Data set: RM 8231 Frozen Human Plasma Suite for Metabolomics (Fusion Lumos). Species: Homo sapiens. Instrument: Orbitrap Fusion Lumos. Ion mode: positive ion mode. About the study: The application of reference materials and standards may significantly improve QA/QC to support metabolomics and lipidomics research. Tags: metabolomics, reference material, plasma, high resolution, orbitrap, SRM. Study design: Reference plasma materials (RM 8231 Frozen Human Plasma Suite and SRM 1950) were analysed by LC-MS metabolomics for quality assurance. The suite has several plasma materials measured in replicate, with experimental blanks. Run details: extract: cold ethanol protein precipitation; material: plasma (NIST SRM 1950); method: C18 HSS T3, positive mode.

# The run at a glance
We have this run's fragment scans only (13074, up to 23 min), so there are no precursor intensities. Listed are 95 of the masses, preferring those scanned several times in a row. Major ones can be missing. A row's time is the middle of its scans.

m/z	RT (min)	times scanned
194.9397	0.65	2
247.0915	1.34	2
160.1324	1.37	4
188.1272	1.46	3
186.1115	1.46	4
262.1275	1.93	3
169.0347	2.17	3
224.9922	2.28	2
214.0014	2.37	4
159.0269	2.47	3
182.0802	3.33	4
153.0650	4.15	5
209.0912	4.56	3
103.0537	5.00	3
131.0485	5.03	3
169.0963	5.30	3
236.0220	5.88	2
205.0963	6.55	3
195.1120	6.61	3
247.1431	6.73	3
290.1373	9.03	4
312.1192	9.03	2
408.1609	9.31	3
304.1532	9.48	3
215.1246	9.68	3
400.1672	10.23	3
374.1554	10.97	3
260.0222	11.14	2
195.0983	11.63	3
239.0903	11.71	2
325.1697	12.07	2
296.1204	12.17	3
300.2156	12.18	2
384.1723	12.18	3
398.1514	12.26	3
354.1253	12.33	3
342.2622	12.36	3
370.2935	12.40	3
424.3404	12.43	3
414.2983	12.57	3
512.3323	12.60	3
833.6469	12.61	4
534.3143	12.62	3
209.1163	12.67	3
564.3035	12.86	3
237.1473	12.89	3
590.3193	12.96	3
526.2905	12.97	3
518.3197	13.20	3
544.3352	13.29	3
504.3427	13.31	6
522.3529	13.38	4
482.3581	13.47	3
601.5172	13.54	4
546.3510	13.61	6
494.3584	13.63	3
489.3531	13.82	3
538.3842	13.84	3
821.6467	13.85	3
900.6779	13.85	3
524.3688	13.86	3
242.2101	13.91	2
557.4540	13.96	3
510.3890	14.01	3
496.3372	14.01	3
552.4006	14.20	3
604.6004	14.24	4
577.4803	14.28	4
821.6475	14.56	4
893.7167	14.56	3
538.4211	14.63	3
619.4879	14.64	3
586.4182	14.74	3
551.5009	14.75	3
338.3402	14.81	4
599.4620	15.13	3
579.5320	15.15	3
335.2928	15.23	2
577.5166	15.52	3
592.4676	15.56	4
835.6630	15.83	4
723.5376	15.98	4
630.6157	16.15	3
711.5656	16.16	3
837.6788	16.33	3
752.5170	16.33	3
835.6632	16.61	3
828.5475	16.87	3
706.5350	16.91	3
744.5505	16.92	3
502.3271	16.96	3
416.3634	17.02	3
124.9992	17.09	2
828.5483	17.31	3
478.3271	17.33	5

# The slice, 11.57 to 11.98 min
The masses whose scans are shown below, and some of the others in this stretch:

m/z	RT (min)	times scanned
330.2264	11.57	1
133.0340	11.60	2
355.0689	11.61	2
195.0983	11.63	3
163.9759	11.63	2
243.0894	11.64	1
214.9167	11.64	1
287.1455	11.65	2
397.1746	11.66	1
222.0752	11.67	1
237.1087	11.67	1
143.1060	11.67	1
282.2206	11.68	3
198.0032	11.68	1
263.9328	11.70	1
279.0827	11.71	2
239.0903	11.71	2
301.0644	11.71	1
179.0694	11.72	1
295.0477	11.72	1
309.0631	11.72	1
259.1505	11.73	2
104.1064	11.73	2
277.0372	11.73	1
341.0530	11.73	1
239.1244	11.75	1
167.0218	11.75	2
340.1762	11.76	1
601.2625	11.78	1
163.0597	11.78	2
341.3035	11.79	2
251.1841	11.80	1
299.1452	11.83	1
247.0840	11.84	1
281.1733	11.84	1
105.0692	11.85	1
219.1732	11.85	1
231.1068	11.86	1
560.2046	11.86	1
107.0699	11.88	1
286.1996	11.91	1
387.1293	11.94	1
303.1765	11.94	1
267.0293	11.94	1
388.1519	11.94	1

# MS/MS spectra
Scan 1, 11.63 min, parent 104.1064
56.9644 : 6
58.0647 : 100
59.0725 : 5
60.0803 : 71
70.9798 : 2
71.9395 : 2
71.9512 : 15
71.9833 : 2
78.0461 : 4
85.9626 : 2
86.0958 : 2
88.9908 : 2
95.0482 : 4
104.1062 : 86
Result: Tentatively Choline, C[N+](C)(C)CCO or a related isomer (C5H14NO, [M]+).
Chance of each structure for C5H14NO [M]+: Choline, C[N+](C)(C)CCO 45% | something else 55%
Annotated peaks: 58.0647 C3H8N+ loss of C2H6O | 60.0803 C3H10N+ loss of C2H4O | 104.1062 C5H14NO+ precursor

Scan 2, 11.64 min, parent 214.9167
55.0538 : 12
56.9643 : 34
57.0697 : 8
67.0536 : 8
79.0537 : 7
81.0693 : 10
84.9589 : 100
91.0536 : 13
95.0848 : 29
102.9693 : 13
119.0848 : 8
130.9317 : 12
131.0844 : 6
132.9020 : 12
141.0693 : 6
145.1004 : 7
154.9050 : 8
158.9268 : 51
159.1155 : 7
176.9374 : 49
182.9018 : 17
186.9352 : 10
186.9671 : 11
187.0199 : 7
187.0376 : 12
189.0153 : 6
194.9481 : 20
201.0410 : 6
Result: No annotation.

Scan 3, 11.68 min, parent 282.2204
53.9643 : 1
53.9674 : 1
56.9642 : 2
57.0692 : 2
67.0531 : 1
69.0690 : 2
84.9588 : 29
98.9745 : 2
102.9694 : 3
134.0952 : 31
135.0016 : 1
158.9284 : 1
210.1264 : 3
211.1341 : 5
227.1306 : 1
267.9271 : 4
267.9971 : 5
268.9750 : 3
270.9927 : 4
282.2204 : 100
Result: Ion formula C20H28N+; adduct and structure open.

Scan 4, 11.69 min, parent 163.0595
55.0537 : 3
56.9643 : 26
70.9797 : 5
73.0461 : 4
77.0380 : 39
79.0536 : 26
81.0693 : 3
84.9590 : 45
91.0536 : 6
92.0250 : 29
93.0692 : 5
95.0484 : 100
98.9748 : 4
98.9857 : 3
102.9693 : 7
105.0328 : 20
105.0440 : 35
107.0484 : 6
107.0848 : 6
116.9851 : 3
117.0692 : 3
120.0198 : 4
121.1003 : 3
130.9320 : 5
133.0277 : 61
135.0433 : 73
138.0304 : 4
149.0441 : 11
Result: Tentative composition C6H11O5+. A better scan would help confirm this.

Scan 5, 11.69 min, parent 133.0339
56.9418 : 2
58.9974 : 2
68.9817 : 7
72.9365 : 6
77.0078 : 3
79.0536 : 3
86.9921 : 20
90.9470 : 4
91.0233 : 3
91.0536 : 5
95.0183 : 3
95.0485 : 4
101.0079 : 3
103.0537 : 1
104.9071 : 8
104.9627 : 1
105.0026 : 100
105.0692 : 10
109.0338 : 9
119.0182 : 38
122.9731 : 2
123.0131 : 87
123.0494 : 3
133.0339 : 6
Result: Probably not a sample metabolite as such: magnesium adduct ion, MgC3H9O4+.

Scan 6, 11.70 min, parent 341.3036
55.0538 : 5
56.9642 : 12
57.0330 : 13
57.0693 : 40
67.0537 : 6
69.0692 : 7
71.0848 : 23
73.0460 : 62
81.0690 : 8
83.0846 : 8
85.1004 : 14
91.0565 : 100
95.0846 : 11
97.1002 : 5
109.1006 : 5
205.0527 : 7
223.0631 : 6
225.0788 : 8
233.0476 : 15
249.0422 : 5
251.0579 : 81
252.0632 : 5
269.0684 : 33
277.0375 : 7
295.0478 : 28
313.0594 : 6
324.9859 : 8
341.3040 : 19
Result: Ion formula C21H41O3+; adduct and structure open. A better scan would help confirm this. Much of the strong signal is not assigned to this ion.

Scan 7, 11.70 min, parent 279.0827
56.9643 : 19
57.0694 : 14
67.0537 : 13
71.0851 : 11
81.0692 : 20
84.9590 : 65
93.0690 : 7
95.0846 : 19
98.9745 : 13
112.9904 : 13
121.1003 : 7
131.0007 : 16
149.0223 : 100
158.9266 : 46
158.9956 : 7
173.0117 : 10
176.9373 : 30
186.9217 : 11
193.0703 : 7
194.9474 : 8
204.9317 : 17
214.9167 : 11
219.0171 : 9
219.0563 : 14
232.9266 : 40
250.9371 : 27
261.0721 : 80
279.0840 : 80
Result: Precursor loses H2O to 261.0721. Fragments with one fitting formula: 121.1003 C9H13+, 95.0846 C7H11+, 93.0690 C7H9+, 81.0692 C6H9+, 71.0851 C5H11+, 67.0537 C5H7+, 57.0694 C4H9+.

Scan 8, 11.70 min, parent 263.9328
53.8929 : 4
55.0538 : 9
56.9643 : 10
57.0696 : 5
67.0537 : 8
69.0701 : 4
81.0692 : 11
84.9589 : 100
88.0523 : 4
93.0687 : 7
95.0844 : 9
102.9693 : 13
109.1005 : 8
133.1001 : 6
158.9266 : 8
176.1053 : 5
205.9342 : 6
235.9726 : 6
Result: Fragments with one fitting formula: 55.0538 C4H7+.

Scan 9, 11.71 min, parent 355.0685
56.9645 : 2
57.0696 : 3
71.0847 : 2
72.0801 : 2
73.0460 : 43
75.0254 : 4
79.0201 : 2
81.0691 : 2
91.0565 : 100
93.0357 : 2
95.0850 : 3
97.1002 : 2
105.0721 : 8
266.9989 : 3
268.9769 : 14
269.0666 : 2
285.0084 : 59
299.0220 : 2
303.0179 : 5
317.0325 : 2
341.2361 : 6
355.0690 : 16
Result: Reads as siloxane background ion.

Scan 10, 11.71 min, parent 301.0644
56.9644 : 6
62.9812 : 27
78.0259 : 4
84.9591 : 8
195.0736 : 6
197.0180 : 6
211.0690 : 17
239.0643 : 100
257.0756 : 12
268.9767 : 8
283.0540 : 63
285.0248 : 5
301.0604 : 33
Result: Precursor loses H2O to 283.0540. Tentative formulas, best first: C11H13N2O8+, score 0.80. If right, neutral C11H12N2O8, [M+H]+. Assuming C11H13N2O8+: assigned ions: 283.0540 C11H11N2O7+, 257.0756 C10H13N2O6+, 239.0643 C10H11N2O5+, 211.0690 C9H11N2O4+, 197.0180 C7H5N2O5+.

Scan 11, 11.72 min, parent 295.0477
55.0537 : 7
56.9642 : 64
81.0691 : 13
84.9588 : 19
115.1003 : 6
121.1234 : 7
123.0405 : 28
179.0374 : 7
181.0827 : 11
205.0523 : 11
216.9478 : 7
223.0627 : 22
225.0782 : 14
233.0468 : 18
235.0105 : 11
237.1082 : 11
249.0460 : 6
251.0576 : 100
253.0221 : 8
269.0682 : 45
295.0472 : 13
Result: Precursor loses CO2 to 251.0576. Fragments with one fitting formula: 81.0691 C6H9+, 55.0537 C4H7+.

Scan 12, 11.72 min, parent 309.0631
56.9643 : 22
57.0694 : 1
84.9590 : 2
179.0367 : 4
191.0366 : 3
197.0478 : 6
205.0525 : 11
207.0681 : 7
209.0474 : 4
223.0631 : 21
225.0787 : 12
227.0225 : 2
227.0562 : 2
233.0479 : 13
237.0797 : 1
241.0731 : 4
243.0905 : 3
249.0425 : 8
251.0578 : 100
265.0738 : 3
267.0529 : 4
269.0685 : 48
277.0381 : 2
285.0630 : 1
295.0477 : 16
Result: Reads as metal adduct ion.

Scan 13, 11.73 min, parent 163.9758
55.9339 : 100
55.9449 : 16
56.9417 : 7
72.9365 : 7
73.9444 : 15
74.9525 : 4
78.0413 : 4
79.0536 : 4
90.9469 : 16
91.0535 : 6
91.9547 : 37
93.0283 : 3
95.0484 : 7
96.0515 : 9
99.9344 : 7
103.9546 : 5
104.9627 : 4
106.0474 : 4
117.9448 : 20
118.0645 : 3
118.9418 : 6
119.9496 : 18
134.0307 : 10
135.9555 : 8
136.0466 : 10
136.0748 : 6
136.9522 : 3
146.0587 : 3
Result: Reads as inorganic or metal-containing ion.

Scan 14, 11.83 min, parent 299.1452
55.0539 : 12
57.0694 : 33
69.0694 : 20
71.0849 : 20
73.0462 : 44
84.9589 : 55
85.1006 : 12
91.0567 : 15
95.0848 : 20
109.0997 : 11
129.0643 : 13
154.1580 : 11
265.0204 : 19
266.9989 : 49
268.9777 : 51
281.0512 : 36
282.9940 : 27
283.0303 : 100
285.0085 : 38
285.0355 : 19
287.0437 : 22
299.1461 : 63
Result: Fragments with one fitting formula: 95.0848 C7H11+, 85.1006 C6H13+, 71.0849 C5H11+, 69.0694 C5H9+, 57.0694 C4H9+, 55.0539 C4H7+.

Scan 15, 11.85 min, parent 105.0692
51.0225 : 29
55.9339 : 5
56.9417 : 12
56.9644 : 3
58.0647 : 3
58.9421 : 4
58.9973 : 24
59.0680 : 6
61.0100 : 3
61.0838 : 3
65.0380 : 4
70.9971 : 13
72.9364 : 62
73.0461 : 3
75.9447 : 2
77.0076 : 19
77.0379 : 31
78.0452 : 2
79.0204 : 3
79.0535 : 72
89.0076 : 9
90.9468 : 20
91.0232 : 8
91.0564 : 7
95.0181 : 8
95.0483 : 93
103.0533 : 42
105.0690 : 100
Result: Tentative composition C8H9+.

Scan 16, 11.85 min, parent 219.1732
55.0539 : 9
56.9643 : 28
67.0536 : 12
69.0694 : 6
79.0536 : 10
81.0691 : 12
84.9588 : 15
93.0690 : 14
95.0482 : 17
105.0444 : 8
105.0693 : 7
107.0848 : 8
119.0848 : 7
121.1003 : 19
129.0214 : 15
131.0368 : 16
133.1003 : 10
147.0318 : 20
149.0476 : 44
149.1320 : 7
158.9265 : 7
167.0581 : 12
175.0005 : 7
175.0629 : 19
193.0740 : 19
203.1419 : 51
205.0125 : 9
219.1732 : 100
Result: Tentative composition C15H23O+.

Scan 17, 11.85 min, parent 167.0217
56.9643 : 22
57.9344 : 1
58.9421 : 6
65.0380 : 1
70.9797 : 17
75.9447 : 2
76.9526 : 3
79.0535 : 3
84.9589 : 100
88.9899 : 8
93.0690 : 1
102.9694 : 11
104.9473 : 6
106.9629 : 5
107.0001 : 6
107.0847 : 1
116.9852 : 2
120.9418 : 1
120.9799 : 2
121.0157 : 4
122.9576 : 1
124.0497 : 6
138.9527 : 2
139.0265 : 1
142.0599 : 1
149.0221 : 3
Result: Reads as inorganic or metal-containing ion.

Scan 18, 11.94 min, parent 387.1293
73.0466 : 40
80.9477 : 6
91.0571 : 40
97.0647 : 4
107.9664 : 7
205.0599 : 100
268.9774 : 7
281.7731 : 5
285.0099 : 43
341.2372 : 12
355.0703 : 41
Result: Reads as siloxane background ion.

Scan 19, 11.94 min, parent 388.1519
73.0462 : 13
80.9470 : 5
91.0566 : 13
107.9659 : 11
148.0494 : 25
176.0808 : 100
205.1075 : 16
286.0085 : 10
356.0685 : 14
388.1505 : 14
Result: Tentatively 4'-hydroxytrazodone, O=c1n(CCCN2CCN(c3ccc(O)c(Cl)c3)CC2)nc2ccccn12 or a related isomer (C19H22ClN5O2, [M+H]+).
Chance of each structure for C19H22ClN5O2 [M+H]+: 4'-hydroxytrazodone, O=c1n(CCCN2CCN(c3ccc(O)c(Cl)c3)CC2)nc2ccccn12 32% | O=c1n(CCC[N+]2([O-])CCN(c3cccc(Cl)c3)CC2)nc2ccccn12 4% | something else 64%
Annotated peaks: 148.0494 C7H6N3O+ | 176.0808 C9H10N3O+ | 205.1075 C10H13N4O+ | 388.1505 C19H23ClN5O2+ precursor

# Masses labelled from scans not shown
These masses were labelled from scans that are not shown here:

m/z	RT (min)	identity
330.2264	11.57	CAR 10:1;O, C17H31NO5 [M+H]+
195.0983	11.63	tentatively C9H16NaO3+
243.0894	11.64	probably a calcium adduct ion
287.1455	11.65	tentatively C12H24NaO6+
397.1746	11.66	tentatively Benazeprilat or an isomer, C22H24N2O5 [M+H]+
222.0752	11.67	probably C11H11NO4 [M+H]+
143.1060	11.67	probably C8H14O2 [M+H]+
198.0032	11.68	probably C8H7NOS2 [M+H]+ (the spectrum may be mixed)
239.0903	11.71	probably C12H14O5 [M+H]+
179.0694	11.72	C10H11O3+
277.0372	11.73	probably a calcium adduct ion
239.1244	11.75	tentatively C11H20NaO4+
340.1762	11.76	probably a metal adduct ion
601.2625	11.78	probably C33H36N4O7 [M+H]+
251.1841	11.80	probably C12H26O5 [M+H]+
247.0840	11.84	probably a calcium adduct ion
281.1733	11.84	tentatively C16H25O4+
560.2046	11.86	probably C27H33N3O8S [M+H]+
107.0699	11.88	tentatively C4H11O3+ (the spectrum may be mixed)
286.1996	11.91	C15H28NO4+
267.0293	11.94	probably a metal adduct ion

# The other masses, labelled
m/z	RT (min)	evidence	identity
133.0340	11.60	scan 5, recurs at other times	probably a magnesium adduct ion (perhaps background, or a peak's tail)
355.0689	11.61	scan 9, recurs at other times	probably a siloxane background ion (perhaps background, or a peak's tail)
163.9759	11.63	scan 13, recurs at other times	probably an inorganic or metal-containing ion (perhaps background, or a peak's tail)
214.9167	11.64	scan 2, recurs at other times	unknown (perhaps background, or a peak's tail)
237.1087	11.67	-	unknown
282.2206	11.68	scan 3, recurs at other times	probably C20H28N+ (perhaps background, or a peak's tail)
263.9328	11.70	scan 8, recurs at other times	unknown (perhaps background, or a peak's tail)
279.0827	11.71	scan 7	unknown
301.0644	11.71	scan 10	unknown
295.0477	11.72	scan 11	unknown
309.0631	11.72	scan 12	probably a metal adduct ion
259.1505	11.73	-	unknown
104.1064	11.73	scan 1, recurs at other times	tentatively Choline or an isomer, C5H14NO [M]+ (perhaps background, or a peak's tail)
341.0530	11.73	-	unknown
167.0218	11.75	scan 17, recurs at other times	probably an inorganic or metal-containing ion (perhaps background, or a peak's tail)
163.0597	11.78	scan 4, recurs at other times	tentatively C6H11O5+ (perhaps background, or a peak's tail)
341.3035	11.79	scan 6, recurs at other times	probably C21H41O3+ (the spectrum may be mixed) (perhaps background, or a peak's tail)
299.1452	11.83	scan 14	unknown
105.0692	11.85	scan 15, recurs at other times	tentatively C8H9+ (perhaps background, or a peak's tail)
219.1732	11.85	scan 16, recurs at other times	tentatively C15H23O+ (perhaps background, or a peak's tail)
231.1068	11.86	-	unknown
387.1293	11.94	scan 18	probably a siloxane background ion
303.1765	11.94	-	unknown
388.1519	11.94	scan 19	tentatively 4'-hydroxytrazodone or an isomer, C19H22ClN5O2 [M+H]+